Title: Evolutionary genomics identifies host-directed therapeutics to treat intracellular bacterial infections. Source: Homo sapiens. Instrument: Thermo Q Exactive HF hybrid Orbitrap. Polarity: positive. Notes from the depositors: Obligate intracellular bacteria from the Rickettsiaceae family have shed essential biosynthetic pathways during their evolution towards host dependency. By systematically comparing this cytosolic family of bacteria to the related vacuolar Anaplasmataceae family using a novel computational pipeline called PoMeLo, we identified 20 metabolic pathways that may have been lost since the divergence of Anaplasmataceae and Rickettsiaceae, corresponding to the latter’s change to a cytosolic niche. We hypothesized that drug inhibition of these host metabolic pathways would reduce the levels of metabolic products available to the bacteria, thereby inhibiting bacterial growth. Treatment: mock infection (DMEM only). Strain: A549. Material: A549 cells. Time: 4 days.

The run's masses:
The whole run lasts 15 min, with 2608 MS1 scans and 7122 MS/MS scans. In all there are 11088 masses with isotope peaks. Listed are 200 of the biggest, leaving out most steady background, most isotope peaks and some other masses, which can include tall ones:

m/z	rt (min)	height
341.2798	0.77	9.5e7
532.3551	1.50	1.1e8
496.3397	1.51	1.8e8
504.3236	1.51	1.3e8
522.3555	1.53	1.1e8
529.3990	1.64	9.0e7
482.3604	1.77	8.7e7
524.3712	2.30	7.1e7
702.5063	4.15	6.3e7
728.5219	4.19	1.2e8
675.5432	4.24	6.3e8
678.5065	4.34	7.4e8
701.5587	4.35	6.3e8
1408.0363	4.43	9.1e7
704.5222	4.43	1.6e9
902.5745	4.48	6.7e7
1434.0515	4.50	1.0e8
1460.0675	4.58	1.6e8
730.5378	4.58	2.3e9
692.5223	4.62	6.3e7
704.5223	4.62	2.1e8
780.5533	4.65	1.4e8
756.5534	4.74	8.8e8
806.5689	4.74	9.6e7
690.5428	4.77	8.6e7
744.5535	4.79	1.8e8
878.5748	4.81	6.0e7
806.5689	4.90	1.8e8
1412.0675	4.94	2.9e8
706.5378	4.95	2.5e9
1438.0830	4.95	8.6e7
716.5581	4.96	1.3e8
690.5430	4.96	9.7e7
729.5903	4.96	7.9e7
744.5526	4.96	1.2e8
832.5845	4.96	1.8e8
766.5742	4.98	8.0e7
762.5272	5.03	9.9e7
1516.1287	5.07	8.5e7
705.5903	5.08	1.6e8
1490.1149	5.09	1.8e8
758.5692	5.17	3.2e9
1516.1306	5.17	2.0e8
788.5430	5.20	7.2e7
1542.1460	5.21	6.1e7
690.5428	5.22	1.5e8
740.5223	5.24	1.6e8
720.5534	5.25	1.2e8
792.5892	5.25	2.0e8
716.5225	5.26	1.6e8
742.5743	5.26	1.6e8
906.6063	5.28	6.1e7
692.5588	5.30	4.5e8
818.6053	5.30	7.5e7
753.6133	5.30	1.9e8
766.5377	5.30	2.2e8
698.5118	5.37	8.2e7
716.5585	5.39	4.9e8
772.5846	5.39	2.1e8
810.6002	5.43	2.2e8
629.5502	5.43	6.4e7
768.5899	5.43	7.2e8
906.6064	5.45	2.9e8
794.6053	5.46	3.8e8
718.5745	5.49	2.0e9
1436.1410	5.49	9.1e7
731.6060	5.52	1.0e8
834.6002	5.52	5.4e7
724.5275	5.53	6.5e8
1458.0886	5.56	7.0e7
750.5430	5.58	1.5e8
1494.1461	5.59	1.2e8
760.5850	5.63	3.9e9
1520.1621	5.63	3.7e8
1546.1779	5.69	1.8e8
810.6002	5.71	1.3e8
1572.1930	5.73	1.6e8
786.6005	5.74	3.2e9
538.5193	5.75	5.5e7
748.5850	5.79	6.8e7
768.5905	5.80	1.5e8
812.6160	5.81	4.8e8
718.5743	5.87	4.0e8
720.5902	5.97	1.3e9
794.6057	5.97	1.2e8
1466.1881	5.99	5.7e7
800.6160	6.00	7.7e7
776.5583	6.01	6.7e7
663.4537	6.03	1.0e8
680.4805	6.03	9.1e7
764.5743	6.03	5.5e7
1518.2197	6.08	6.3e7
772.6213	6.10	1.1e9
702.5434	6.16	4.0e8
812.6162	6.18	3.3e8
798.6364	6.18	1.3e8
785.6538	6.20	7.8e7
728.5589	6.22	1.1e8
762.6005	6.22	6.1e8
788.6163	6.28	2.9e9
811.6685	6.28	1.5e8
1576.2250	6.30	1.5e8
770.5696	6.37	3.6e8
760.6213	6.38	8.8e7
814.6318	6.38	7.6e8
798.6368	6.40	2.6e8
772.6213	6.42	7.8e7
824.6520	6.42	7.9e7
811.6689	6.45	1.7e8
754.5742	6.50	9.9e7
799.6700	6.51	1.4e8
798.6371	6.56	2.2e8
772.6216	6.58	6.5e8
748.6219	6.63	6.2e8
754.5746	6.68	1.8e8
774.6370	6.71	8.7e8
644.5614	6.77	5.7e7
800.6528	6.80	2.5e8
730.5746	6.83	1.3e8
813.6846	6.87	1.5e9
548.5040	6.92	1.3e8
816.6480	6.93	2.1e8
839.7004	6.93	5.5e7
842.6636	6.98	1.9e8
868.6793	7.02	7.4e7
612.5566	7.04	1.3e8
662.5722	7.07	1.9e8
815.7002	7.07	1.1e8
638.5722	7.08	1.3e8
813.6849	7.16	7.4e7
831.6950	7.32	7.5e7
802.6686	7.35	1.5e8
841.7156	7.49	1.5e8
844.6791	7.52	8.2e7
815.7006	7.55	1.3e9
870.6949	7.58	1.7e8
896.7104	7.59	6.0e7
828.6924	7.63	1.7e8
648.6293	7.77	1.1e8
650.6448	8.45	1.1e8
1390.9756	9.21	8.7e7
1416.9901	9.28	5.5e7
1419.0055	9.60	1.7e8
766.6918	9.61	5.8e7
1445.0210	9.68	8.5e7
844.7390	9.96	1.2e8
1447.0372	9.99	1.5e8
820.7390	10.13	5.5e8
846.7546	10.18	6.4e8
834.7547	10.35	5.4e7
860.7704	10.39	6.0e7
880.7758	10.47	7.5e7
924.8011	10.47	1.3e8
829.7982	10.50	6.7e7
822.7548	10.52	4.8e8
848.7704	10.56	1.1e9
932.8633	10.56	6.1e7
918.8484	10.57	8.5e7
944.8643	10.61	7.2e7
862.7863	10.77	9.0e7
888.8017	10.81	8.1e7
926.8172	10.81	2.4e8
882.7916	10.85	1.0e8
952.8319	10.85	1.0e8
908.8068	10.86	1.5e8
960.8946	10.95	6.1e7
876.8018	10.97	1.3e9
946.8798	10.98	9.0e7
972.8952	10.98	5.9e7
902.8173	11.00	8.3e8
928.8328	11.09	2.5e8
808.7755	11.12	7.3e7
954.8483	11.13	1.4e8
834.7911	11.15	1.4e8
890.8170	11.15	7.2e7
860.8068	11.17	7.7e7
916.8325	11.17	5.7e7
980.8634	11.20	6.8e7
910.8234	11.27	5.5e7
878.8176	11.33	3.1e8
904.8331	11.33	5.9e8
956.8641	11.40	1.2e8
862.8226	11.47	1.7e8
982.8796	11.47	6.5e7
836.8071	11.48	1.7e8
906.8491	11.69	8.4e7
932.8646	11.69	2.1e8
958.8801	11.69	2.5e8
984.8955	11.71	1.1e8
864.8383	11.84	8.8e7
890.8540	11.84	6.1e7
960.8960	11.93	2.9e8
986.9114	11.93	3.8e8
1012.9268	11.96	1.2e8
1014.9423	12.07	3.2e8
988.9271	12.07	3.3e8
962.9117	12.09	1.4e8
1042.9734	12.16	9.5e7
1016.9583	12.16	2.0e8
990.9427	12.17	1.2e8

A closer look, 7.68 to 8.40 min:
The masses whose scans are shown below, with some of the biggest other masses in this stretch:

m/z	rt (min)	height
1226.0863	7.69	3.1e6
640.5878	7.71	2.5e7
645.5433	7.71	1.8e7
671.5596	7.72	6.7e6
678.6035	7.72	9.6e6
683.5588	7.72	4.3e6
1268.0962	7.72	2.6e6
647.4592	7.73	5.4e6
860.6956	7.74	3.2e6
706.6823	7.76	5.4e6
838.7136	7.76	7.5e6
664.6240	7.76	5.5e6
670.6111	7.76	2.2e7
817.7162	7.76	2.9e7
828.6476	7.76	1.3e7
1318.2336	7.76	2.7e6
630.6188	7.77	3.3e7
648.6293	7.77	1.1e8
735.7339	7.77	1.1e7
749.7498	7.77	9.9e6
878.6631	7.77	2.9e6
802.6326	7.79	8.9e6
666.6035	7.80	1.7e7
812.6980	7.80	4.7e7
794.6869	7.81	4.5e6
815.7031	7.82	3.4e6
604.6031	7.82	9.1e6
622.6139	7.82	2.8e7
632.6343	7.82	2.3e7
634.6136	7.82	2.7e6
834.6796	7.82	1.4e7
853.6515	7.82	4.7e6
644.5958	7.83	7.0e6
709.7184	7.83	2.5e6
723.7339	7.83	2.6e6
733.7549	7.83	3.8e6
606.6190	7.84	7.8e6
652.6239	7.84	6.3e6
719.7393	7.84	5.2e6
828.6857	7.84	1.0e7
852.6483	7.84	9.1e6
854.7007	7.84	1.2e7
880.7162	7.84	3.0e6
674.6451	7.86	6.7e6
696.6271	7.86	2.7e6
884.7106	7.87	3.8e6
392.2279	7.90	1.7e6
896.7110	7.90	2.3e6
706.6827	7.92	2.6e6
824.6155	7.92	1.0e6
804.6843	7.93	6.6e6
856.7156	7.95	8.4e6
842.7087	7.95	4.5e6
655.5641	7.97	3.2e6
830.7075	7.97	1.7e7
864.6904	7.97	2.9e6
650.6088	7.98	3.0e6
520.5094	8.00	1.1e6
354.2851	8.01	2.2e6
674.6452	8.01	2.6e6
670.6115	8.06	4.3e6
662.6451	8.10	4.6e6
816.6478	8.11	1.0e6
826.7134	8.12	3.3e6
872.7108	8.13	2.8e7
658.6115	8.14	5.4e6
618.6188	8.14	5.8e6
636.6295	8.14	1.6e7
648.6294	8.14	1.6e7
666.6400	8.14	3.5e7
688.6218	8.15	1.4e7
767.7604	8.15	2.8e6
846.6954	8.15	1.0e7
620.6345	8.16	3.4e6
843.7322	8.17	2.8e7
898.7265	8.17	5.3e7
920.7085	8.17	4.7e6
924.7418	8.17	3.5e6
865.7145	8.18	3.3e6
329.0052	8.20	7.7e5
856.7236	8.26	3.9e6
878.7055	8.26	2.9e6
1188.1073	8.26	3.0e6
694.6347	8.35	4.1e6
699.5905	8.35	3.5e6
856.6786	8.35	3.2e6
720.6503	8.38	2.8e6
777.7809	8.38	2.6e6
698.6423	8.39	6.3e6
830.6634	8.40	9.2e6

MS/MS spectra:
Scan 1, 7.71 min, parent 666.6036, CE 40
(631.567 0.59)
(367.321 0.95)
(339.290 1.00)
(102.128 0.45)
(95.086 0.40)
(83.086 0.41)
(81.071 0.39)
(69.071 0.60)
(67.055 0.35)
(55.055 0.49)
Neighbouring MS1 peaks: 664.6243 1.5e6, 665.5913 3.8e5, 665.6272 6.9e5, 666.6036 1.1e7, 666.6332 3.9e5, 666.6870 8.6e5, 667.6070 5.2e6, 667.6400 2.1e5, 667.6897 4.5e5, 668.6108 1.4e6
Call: Ion formula C41H80NO5+; adduct and structure open. Confidence 0.97. Likely class: Glycerolipids.
Assigned peaks:
95.086 C7H11+
83.086 C6H11+
81.071 C6H9+
69.071 C5H9+
67.055 C5H7+
55.055 C4H7+

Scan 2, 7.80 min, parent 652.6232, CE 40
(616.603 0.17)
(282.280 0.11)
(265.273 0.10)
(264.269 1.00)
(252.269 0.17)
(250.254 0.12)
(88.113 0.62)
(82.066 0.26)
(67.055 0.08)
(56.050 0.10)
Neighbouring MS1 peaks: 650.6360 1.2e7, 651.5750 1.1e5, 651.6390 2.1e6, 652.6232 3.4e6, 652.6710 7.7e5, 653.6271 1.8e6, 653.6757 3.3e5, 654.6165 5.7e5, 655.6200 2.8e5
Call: Ion formula C41H82NO4+; adduct and structure open.

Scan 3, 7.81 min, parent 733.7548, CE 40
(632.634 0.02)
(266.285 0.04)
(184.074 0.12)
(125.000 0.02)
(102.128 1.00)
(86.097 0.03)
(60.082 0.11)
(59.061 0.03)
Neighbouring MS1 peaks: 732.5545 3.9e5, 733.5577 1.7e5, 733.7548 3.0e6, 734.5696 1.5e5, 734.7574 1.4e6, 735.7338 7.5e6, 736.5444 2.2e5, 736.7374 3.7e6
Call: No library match. Ranked ion formulas (unconfirmed): C48H97N2O2+, score 0.51. The first would be C48H96N2O2 as [M+H]+. Under C48H97N2O2+: peaks explained: 102.128 C6H16N+, 60.082 C3H10N+.

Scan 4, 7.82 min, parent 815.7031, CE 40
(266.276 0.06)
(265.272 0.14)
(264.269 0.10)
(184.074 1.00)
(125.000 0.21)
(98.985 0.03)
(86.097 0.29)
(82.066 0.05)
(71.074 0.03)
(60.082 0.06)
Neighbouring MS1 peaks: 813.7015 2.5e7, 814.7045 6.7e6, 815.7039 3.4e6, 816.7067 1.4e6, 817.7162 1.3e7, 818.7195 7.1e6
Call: sphingomyelin; SM 42:1;O2; C47H95N2O6P; [M+H]+. Only the total of carbons and double bonds is known.
Assigned peaks:
264.269 C18H34N+
184.074 C5H15NO4P+
125.000 C2H6O4P+
86.097 C5H12N+
82.066 C5H8N+
60.082 C3H10N+

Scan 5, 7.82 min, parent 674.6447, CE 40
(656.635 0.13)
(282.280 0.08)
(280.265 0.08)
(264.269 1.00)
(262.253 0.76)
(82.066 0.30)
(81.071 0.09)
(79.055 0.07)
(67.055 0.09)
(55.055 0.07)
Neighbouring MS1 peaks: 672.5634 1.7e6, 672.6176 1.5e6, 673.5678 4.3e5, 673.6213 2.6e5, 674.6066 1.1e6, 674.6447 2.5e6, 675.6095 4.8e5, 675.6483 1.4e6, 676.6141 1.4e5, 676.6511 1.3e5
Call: Fragments are those of a ceramide. Mass fits Cer 44:3;O2, C44H83NO3, as [M+H]+. Sum composition; the individual chains are not resolved.
Assigned peaks:
282.280 C18H36NO+
280.265 C18H34NO+
82.066 C5H8N+
81.071 C6H9+
79.055 C6H7+
67.055 C5H7+
55.055 C4H7+

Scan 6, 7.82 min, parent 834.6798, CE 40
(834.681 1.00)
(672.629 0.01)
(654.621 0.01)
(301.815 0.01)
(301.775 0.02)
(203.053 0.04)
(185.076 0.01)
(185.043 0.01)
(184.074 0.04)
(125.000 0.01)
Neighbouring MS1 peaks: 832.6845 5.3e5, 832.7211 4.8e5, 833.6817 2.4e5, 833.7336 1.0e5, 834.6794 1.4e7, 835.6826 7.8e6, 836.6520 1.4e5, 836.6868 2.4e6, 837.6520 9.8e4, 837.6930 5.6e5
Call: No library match. No confident formula. Neutral losses: C6H10O5 to 672.629, C6H12O6 to 654.621.

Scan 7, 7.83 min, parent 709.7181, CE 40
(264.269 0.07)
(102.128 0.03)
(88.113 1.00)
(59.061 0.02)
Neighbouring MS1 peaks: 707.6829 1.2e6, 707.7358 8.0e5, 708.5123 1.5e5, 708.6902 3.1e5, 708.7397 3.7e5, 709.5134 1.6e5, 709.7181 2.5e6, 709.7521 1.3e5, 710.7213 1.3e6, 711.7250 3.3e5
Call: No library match. Ranked ion formulas (unconfirmed): C45H93N2O3+, score 0.72. The first would be C45H92N2O3 as [M+H]+. Under C45H93N2O3+: peaks explained: 264.269 C18H34N+, 88.113 C5H14N+.

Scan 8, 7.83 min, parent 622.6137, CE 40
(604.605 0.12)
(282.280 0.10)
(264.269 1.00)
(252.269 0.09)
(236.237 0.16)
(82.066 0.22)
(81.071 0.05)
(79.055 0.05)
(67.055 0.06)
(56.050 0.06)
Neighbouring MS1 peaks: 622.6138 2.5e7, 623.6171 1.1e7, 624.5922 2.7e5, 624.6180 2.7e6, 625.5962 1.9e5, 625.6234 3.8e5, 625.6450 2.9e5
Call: Lipid: Cer 18:1;O2/22:0 (C40H79NO3, [M+H]+).
Assigned peaks:
604.605 C40H78NO2+ (H2O lost)
252.269 C17H34N+
82.066 C5H8N+
81.071 C6H9+
79.055 C6H7+
67.055 C5H7+
56.050 C3H6N+

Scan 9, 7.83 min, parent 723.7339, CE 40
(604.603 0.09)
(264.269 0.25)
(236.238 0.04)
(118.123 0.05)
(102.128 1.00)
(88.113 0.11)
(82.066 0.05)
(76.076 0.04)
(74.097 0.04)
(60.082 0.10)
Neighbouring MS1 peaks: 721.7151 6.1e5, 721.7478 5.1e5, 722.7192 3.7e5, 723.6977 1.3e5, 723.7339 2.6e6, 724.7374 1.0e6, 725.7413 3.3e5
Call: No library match. Ranked ion formulas (unconfirmed): C46H95N2O3+, score 0.67. The first would be C46H94N2O3 as [M+H]+. Under C46H95N2O3+: peaks explained: 118.123 C6H16NO+, 102.128 C6H16N+, 88.113 C5H14N+, 82.066 C5H8N+, 76.076 C3H10NO+, 60.082 C3H10N+.

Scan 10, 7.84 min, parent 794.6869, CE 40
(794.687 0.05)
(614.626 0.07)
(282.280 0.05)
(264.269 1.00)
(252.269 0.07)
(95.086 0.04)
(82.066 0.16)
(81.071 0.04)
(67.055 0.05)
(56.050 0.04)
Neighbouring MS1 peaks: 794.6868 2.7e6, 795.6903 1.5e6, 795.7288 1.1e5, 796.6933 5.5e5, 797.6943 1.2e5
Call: Ion formula C48H92NO7+; adduct and structure open.

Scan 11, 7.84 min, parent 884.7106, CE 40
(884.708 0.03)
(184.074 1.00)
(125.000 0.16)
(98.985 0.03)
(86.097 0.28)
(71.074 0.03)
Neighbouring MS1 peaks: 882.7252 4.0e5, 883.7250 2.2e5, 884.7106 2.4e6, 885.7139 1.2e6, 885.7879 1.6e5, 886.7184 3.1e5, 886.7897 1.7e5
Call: Ion formula probably C51H99NO8P+. Confidence 0.88. Likely class: Glycerophospholipids.
Assigned peaks:
884.708 C51H99NO8P+ (precursor)
184.074 C5H15NO4P+
125.000 C2H6O4P+
86.097 C5H12N+

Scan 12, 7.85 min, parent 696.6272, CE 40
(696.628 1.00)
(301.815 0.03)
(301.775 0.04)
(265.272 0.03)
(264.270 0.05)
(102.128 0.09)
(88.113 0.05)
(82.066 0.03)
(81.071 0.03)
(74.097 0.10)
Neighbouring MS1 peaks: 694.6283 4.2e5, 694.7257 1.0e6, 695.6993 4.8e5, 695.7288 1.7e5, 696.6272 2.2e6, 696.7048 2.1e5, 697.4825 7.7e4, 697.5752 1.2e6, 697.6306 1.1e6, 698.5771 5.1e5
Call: Comes out with scan 5, and together they fit one molecule, C44H83NO3, as [M+H]+ there and [M+Na]+ here. A weak lead: Cer 44:3;O2, C44H83NO3, [M+Na]+. This ion alone may not settle the call. Confidence 0.57.
Assigned peaks:
696.628 C44H83NNaO3+ (precursor)
264.270 C18H34N+
102.128 C6H16N+
88.113 C5H14N+
82.066 C5H8N+
81.071 C6H9+
74.097 C4H12N+

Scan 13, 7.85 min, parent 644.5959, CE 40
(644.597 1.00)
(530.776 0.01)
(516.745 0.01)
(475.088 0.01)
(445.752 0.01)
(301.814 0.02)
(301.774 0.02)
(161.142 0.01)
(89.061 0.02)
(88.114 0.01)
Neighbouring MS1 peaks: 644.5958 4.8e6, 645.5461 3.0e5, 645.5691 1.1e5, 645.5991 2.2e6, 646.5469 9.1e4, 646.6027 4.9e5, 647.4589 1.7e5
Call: Elutes with scan 8, and together they fit one molecule, C40H79NO3, as [M+H]+ there and [M+Na]+ here. The ion is then C40H79NNaO3+.

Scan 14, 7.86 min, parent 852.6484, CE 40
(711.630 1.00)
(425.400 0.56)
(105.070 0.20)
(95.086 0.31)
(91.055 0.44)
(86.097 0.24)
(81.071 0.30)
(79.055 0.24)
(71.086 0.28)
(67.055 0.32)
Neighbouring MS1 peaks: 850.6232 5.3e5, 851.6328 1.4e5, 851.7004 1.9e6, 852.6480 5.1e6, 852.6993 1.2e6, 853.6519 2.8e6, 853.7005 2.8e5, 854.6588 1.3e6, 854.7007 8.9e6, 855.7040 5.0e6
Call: Ion formula C49H91NO8P+; adduct and structure open. Confidence 0.97. Likely class: Glycerophospholipids.
Assigned peaks:
105.070 C8H9+
95.086 C7H11+
91.055 C7H7+
86.097 C5H12N+
81.071 C6H9+
79.055 C6H7+
71.086 C5H11+
67.055 C5H7+

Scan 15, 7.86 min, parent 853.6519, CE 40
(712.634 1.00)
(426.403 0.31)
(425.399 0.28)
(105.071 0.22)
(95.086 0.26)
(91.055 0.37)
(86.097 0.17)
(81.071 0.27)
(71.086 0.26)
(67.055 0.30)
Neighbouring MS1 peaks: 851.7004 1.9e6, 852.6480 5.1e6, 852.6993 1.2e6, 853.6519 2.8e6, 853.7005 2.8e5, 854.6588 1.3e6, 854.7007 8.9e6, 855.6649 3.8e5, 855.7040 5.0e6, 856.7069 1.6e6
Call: Ion formula C49H91NO8P+; adduct and structure open. Confidence 0.96. Likely class: Glycerophospholipids. What was isolated is the M+1 isotope of that ion.

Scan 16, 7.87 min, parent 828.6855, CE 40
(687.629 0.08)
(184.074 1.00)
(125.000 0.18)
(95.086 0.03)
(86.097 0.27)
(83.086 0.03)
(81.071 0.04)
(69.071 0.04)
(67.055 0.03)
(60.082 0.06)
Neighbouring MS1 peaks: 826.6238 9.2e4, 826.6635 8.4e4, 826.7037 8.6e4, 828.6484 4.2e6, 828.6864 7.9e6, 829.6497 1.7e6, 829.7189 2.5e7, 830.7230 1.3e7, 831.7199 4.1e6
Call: [M+H]+ of PC O-40:2, C48H94NO7P (rule-based lipid annotation).
Assigned peaks:
184.074 C5H15NO4P+
125.000 C2H6O4P+
86.097 C5H12N+
69.071 C5H9+
60.082 C3H10N+

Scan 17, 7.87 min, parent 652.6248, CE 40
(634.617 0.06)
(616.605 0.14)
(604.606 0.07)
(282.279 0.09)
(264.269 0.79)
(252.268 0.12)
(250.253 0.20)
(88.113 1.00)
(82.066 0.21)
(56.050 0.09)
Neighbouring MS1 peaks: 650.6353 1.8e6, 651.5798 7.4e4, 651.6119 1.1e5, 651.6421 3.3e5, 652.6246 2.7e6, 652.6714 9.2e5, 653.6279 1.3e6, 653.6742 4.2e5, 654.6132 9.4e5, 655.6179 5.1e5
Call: Likely formula C41H81NO4 ([M+H]+, ion C41H82NO4+). Confidence 0.99. Likely class: Sphingolipids.
Assigned peaks:
634.617 C41H80NO3+ (H2O lost)
616.605 C41H78NO2+ (2 H2O lost)
604.606 C40H78NO2+ (CH4O2 lost)
88.113 C5H14N+
82.066 C5H8N+
56.050 C3H6N+

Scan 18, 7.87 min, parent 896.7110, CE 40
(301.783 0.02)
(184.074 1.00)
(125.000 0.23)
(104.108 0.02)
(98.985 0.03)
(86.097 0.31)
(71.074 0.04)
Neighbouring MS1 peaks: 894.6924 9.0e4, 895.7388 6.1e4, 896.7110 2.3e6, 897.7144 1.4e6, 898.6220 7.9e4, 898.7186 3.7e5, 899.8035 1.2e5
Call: [M+H]+ of PC 44:3, C52H98NO8P (rule-based lipid annotation).
Assigned peaks:
184.074 C5H15NO4P+
125.000 C2H6O4P+
86.097 C5H12N+

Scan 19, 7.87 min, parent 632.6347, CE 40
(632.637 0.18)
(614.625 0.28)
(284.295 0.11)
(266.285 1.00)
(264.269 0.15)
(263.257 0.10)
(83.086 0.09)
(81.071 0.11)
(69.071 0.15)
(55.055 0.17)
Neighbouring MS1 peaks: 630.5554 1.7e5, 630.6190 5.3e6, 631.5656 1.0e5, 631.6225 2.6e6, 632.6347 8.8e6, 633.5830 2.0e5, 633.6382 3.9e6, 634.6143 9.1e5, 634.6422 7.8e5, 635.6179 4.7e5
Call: Ion formula C42H82NO2+; adduct and structure open.

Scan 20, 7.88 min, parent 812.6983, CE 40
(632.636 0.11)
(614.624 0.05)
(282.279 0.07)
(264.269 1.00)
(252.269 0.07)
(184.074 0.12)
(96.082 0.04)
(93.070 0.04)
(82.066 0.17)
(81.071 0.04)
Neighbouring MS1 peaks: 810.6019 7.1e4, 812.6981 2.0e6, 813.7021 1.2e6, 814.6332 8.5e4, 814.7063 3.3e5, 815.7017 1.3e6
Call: The fragments point to hexosylceramide: HexCer 18:1;O2/24:0, C48H93NO8, [M+H]+.
Assigned peaks:
632.636 C42H82NO2+
96.082 C6H10N+
93.070 C7H9+
82.066 C5H8N+
81.071 C6H9+

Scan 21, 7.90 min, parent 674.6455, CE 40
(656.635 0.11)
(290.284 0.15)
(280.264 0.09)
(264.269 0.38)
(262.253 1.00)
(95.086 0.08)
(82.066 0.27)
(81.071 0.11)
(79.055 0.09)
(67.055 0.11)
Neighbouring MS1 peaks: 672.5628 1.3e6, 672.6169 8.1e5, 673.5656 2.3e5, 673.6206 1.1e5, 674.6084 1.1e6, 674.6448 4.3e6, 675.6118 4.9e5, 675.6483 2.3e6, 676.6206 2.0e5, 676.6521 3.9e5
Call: Ion formula C44H84NO3+; adduct and structure open.

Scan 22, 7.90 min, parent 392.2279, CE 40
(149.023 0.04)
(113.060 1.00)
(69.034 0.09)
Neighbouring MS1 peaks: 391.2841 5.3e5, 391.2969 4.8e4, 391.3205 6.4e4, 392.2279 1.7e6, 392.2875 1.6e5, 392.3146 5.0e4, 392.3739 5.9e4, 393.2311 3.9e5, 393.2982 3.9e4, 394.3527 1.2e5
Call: Likely formula C18H30O8 ([M+NH4]+, ion C18H34NO8+). Confidence 0.98.
Assigned peaks:
113.060 C6H9O2+
69.034 C4H5O+
Possible structures for C18H30O8 [M+NH4]+ (probability):
C=C(C)C(=O)OCCOCCOCCOCCOCCOC(=O)C(=C)C 0.53
other 0.47

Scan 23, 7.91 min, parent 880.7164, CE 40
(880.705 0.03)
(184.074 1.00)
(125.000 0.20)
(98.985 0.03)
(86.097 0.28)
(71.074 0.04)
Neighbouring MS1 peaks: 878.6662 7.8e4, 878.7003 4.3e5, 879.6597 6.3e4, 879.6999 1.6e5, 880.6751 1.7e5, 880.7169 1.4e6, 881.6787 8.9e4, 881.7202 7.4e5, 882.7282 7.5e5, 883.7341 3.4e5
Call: Lipid: PC O-44:4 (C52H98NO7P, [M+H]+).
Assigned peaks:
184.074 C5H15NO4P+
125.000 C2H6O4P+
86.097 C5H12N+

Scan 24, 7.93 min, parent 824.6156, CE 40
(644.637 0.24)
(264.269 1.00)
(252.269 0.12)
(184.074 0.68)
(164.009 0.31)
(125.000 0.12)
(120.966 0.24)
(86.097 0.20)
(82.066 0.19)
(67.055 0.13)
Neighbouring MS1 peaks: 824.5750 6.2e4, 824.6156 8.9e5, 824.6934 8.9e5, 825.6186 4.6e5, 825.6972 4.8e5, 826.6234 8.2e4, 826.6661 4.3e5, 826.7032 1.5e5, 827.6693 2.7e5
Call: Ion formula probably C45H88NNaO8P+. This ion alone may not settle the call. Confidence 0.76. The spectrum may be mixed.
Assigned peaks:
252.269 C17H34N+
164.009 C2H8NNaO4P+
86.097 C5H12N+
82.066 C5H8N+
67.055 C5H7+

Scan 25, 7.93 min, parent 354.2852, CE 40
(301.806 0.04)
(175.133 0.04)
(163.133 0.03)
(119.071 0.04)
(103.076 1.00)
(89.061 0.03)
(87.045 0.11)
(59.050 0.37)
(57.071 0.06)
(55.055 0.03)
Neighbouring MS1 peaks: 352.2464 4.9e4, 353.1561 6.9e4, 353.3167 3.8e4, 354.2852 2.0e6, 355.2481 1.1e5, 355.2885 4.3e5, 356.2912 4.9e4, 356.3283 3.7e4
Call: Likely formula C17H36O6 ([M+NH4]+, ion C17H40NO6+). Confidence 0.95. Likely class: Organooxygen compounds.
Assigned peaks:
175.133 C9H19O3+
103.076 C5H11O2+
87.045 C4H7O2+
59.050 C3H7O+
57.071 C4H9+
Possible structures for C17H36O6 [M+NH4]+ (probability):
CCCCOCCOCCOCOCCOCCOCCCC 0.38
other 0.62

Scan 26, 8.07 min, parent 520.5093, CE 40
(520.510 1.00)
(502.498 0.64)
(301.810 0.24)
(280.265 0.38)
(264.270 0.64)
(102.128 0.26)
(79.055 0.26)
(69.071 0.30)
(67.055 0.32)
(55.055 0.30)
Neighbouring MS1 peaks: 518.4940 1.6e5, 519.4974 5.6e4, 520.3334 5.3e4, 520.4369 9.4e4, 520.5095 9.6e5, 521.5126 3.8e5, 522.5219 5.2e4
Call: Ion formula C34H66NO2+; adduct and structure open. Confidence 0.99.
Assigned peaks:
520.510 C34H66NO2+ (precursor)
280.265 C18H34NO+
264.270 C18H34N+
102.128 C6H16N+
79.055 C6H7+
69.071 C5H9+
67.055 C5H7+
55.055 C4H7+

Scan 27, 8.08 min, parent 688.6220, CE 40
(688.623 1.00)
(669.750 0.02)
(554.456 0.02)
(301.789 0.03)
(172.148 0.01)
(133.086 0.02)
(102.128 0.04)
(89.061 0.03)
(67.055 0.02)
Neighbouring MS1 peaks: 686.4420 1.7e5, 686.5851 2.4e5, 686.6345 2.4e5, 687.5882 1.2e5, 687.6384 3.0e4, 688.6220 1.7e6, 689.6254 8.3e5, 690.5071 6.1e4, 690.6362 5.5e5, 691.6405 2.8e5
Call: Probably Cer 42:1;O3, C42H83NO4, as [M+Na]+. This ion alone may not settle the call. Confidence 0.87.
Assigned peaks:
688.623 C42H83NNaO4+ (precursor)
102.128 C6H16N+
67.055 C5H7+

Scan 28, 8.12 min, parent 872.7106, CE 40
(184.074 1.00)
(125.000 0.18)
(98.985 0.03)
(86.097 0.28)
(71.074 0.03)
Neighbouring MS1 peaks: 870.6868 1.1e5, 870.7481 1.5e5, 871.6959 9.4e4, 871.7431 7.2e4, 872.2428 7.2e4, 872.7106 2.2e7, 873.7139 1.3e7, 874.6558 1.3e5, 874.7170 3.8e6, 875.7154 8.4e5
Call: Fragments are those of a phosphatidylcholine. Mass fits PC 42:1, C50H98NO8P, as [M+H]+.
Assigned peaks:
184.074 C5H15NO4P+
125.000 C2H6O4P+
86.097 C5H12N+

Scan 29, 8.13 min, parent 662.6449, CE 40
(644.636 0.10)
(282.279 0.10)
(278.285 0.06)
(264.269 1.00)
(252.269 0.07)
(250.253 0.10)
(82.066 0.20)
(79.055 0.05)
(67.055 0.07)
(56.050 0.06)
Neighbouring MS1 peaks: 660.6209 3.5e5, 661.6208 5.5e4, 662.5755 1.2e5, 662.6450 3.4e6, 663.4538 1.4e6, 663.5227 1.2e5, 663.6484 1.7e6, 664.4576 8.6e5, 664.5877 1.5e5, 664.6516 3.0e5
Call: Cer 18:1;O2/25:1, C43H83NO3, [M+H]+; ceramide by its class-specific fragments. Double-bond positions are not determined.
Assigned peaks:
644.636 C43H82NO2+ (H2O lost)
82.066 C5H8N+
79.055 C6H7+
67.055 C5H7+
56.050 C3H6N+

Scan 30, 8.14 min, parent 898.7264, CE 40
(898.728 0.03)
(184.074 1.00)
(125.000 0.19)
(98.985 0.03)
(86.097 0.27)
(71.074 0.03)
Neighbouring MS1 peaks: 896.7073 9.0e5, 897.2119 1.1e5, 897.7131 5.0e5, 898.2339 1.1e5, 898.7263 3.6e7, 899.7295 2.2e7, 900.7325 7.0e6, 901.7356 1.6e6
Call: Lipid: PC 44:2 (C52H100NO8P, [M+H]+). Sum composition; the individual chains are not resolved.
Assigned peaks:
898.728 C52H101NO8P+ (precursor)
184.074 C5H15NO4P+
125.000 C2H6O4P+
86.097 C5H12N+

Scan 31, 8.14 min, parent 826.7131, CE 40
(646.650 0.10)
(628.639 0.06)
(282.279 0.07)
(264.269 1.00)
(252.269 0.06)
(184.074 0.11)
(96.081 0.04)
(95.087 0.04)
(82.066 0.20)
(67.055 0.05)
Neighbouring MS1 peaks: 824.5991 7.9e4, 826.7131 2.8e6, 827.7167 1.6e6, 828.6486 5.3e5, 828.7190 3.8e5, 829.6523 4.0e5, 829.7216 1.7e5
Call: hexosylceramide; HexCer 18:1;O2/25:0; C49H95NO8; [M+H]+. Double-bond positions are not determined.
Assigned peaks:
96.081 C6H10N+
82.066 C5H8N+
67.055 C5H7+

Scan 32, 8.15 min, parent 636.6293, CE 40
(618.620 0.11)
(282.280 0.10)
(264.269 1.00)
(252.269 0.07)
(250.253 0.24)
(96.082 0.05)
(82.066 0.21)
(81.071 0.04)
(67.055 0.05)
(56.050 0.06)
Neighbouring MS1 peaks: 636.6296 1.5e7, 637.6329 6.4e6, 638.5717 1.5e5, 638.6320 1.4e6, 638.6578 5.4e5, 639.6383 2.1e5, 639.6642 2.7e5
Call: ceramide; Cer 18:1;O2/23:0; C41H81NO3; [M+H]+. Double-bond positions are not determined.
Assigned peaks:
618.620 C41H80NO2+ (H2O lost)
282.280 C18H36NO+
252.269 C17H34N+
96.082 C6H10N+
82.066 C5H8N+
81.071 C6H9+
67.055 C5H7+
56.050 C3H6N+

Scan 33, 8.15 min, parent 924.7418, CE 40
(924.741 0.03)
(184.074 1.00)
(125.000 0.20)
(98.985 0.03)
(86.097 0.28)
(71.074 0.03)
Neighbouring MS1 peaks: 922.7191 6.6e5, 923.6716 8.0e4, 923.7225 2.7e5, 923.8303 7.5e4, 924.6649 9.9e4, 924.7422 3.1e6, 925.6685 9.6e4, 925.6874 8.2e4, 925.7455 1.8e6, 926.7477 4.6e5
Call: Level 3: PC 46:3 | C54H102NO8P | [M+H]+. Only the total of carbons and double bonds is known.
Assigned peaks:
924.741 C54H103NO8P+ (precursor)
184.074 C5H15NO4P+
125.000 C2H6O4P+
86.097 C5H12N+

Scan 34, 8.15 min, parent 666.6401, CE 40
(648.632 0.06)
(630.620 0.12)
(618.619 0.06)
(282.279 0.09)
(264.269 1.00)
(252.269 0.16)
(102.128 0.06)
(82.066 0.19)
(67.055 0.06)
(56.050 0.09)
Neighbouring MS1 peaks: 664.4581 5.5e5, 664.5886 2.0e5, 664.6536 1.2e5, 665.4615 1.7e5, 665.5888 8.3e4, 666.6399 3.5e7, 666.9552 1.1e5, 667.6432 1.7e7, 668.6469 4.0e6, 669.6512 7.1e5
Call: Comes out with scan 27, and together they fit one molecule, C42H83NO4, as [M+Na]+ there and [M+H]+ here. So this ion is probably C42H84NO4+.

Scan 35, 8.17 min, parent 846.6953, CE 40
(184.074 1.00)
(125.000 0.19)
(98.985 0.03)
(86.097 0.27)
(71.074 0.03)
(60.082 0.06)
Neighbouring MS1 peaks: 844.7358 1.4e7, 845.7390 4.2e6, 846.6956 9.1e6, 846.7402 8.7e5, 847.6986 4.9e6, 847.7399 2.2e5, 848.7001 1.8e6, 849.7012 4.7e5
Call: [M+H]+ of PC 40:0, C48H96NO8P (rule-based lipid annotation). Only the total of carbons and double bonds is known.
Assigned peaks:
184.074 C5H15NO4P+
125.000 C2H6O4P+
86.097 C5H12N+
60.082 C3H10N+

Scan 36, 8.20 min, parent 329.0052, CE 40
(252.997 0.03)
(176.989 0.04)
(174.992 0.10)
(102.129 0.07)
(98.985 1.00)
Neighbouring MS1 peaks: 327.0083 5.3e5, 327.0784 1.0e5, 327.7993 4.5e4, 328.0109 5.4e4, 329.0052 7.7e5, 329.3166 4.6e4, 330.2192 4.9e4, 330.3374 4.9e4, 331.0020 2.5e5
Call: Ion formula probably C9H19Cl3O4P+. What was isolated is the M+2 isotope of that ion.

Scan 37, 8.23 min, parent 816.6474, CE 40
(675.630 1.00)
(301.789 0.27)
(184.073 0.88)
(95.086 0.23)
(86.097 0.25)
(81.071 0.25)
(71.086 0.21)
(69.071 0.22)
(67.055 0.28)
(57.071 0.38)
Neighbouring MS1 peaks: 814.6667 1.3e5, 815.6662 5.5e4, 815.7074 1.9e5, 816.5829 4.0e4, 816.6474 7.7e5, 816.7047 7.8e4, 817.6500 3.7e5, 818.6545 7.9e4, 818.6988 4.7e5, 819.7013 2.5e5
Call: Ion formula C46H91NO8P+; adduct and structure open. Confidence 0.97. Likely class: Glycerophospholipids.
Assigned peaks:
184.073 C5H15NO4P+
95.086 C7H11+
86.097 C5H12N+
81.071 C6H9+
71.086 C5H11+
69.071 C5H9+
67.055 C5H7+
57.071 C4H9+

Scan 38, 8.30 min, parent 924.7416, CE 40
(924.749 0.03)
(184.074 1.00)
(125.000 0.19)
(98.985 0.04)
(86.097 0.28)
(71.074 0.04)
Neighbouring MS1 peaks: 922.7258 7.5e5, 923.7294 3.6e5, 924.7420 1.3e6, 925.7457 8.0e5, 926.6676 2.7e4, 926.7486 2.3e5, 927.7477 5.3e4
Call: [M+H]+ of PC 46:3, C54H102NO8P (rule-based lipid annotation).
Assigned peaks:
924.749 C54H103NO8P+ (precursor)
184.074 C5H15NO4P+
125.000 C2H6O4P+
86.097 C5H12N+

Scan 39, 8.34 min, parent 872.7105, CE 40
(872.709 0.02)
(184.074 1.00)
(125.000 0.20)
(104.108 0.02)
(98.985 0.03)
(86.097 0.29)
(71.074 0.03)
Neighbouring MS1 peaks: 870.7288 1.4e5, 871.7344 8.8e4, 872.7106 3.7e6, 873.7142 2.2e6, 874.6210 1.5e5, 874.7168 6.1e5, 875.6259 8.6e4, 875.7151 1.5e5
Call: Lipid: PC 42:1 (C50H98NO8P, [M+H]+). Sum composition; the individual chains are not resolved.
Assigned peaks:
872.709 C50H99NO8P+ (precursor)
184.074 C5H15NO4P+
125.000 C2H6O4P+
86.097 C5H12N+

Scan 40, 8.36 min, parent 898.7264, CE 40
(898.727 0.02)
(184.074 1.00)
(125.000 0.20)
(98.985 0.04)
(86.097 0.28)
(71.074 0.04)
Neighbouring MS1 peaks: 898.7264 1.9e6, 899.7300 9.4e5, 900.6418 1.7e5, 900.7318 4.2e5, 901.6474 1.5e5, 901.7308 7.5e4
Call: [M+H]+ of PC 44:2, C52H100NO8P (rule-based lipid annotation).
Assigned peaks:
898.727 C52H101NO8P+ (precursor)
184.074 C5H15NO4P+
125.000 C2H6O4P+
86.097 C5H12N+

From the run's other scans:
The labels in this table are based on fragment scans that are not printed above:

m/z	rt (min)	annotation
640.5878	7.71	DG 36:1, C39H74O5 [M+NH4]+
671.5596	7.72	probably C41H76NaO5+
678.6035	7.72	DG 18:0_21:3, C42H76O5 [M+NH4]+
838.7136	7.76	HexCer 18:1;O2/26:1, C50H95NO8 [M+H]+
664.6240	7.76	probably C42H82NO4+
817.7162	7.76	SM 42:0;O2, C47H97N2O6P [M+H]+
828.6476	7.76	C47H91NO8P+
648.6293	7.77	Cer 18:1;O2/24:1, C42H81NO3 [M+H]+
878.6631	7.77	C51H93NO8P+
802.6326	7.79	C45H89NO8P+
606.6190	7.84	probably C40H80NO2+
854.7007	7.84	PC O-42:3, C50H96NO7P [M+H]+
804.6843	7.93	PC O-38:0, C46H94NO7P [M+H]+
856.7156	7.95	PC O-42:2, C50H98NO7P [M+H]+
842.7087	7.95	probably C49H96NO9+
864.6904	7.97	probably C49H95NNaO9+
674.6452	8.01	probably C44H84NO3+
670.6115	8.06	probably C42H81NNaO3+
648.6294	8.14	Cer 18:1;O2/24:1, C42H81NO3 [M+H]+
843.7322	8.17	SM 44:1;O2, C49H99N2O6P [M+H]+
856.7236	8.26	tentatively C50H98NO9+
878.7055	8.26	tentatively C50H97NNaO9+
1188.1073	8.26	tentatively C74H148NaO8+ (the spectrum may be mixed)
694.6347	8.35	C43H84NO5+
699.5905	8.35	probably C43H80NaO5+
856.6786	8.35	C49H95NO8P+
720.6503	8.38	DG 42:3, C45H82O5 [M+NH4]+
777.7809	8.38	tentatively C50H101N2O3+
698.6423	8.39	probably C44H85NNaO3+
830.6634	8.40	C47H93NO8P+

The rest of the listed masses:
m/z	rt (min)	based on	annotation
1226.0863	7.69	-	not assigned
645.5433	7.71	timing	probably [M+Na]+ of the molecule that gives 640.5878 (DG 36:1)
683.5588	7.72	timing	probably [M+Na]+ of the molecule that gives 678.6035 (DG 18:0_21:3)
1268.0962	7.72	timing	probably [2M+Na]+ of the molecule that gives 640.5878 (DG 36:1)
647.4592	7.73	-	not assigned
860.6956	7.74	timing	probably [M+Na]+ of the molecule that gives 838.7136 (HexCer 18:1;O2/26:1)
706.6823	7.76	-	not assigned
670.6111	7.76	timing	probably [M+Na]+ of the molecule that gives 648.6293 (Cer 18:1;O2/24:1)
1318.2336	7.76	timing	probably [2M+Na]+ of the molecule that gives 648.6293 (Cer 18:1;O2/24:1)
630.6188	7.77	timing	probably [M+H-H2O]+ of the molecule that gives 648.6293 (Cer 18:1;O2/24:1)
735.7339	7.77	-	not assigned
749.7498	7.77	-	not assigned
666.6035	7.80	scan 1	C41H80NO5+
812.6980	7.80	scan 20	HexCer 18:1;O2/24:0, C48H93NO8 [M+H]+
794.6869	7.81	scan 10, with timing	probably [M+H-H2O]+ of the molecule that gives 812.6980 (HexCer 18:1;O2/24:0)
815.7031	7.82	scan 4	SM 42:1;O2, C47H95N2O6P [M+H]+
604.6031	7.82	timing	probably [M+H-H2O]+ of the molecule that gives 622.6139 (Cer 18:1;O2/22:0)
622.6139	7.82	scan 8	Cer 18:1;O2/22:0, C40H79NO3 [M+H]+
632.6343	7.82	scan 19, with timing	C42H82NO2+, probably an in-source fragment of the molecule that gives 812.6980 (HexCer 18:1;O2/24:0)
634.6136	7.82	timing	probably [M+H-H2O]+ of the molecule that gives 652.6239 (C41H81NO4)
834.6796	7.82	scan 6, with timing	probably [M+Na]+ of the molecule that gives 812.6980 (HexCer 18:1;O2/24:0)
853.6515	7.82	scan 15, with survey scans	probably an isotope peak of 852.6483
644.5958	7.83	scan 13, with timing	probably [M+Na]+ of the molecule that gives 622.6139 (Cer 18:1;O2/22:0)
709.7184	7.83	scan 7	not assigned
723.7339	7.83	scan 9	not assigned
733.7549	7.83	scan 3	not assigned
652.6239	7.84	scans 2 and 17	probably C41H81NO4 [M+H]+
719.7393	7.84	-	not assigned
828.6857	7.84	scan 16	PC O-40:2, C48H94NO7P [M+H]+
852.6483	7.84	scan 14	C49H91NO8P+
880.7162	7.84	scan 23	PC O-44:4, C52H98NO7P [M+H]+
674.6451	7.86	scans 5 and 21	Cer 44:3;O2, C44H83NO3 [M+H]+
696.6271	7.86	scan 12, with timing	probably [M+Na]+ of the molecule that gives 674.6451 (Cer 44:3;O2)
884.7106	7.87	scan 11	tentatively C51H99NO8P+
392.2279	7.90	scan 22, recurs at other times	probably C18H30O8 [M+NH4]+ (perhaps background, or a peak's tail)
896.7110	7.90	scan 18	PC 44:3, C52H98NO8P [M+H]+
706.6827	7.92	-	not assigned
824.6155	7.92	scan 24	tentatively C45H88NNaO8P+ (the spectrum may be mixed)
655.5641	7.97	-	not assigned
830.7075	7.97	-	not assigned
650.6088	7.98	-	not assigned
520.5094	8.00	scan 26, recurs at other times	C34H66NO2+ (perhaps background, or a peak's tail)
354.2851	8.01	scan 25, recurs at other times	probably C17H36O6 [M+NH4]+ (perhaps background, or a peak's tail)
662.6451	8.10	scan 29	Cer 18:1;O2/25:1, C43H83NO3 [M+H]+
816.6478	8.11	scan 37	C46H91NO8P+
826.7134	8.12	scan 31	HexCer 18:1;O2/25:0, C49H95NO8 [M+H]+
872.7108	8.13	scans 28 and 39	PC 42:1, C50H98NO8P [M+H]+
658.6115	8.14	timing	probably [M+Na]+ of the molecule that gives 636.6295 (Cer 18:1;O2/23:0)
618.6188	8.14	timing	probably [M+H-H2O]+ of the molecule that gives 636.6295 (Cer 18:1;O2/23:0)
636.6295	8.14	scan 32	Cer 18:1;O2/23:0, C41H81NO3 [M+H]+
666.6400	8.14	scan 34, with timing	probably [M+H]+ of the molecule that gives 688.6218 (likely Cer 42:1;O3)
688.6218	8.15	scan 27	likely Cer 42:1;O3, C42H83NO4 [M+Na]+
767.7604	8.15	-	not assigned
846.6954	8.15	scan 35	PC 40:0, C48H96NO8P [M+H]+
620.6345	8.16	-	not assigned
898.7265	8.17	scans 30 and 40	PC 44:2, C52H100NO8P [M+H]+
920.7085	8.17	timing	probably [M+Na]+ of the molecule that gives 898.7265 (PC 44:2)
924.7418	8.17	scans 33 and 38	PC 46:3, C54H102NO8P [M+H]+
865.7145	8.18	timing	probably [M+Na]+ of the molecule that gives 843.7322 (SM 44:1;O2)
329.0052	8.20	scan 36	perhaps an isotope peak of C9H19Cl3O4P+

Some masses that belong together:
- At 7.71 min, 3 masses probably come from one molecule, DG 36:1 (C39H74O5): 640.5878 [M+NH4]+, 645.5433 [M+Na]+ and 1268.0962 [2M+Na]+.
- At 7.72 min, 2 masses probably come from one molecule, DG 18:0_21:3 (C42H76O5): 678.6035 [M+NH4]+ and 683.5588 [M+Na]+.
- At 7.76 min, 2 masses probably come from one molecule, HexCer 18:1;O2/26:1 (C50H95NO8): 838.7136 [M+H]+ and 860.6956 [M+Na]+.
- At 7.77 min, 4 masses probably come from one molecule, Cer 18:1;O2/24:1 (C42H81NO3): 648.6293 [M+H]+, 670.6111 [M+Na]+, 630.6188 [M+H-H2O]+ and 1318.2336 [2M+Na]+.
- At 7.80 min, 4 masses probably come from one molecule, HexCer 18:1;O2/24:0 (C48H93NO8): 812.6980 [M+H]+, 834.6796 [M+Na]+, 794.6869 [M+H-H2O]+ and 632.6343 fragment.
- At 7.82 min, 3 masses probably come from one molecule, Cer 18:1;O2/22:0 (C40H79NO3): 622.6139 [M+H]+, 644.5958 [M+Na]+ and 604.6031 [M+H-H2O]+.
- At 7.84 min, 2 masses probably come from one molecule, C41H81NO4: 652.6239 [M+H]+ and 634.6136 [M+H-H2O]+.
- At 7.86 min, 2 masses probably come from one molecule, Cer 44:3;O2 (C44H83NO3): 674.6451 [M+H]+ and 696.6271 [M+Na]+.
- At 8.14 min, 3 masses probably come from one molecule, Cer 18:1;O2/23:0 (C41H81NO3): 636.6295 [M+H]+, 658.6115 [M+Na]+ and 618.6188 [M+H-H2O]+.
- At 8.15 min, 2 masses probably come from one molecule, likely Cer 42:1;O3 (C42H83NO4): 688.6218 [M+Na]+ and 666.6400 [M+H]+.
- At 8.17 min, 2 masses probably come from one molecule, PC 44:2 (C52H100NO8P): 898.7265 [M+H]+ and 920.7085 [M+Na]+.
- At 8.17 min, 2 masses probably come from one molecule, SM 44:1;O2 (C49H99N2O6P): 843.7322 [M+H]+ and 865.7145 [M+Na]+.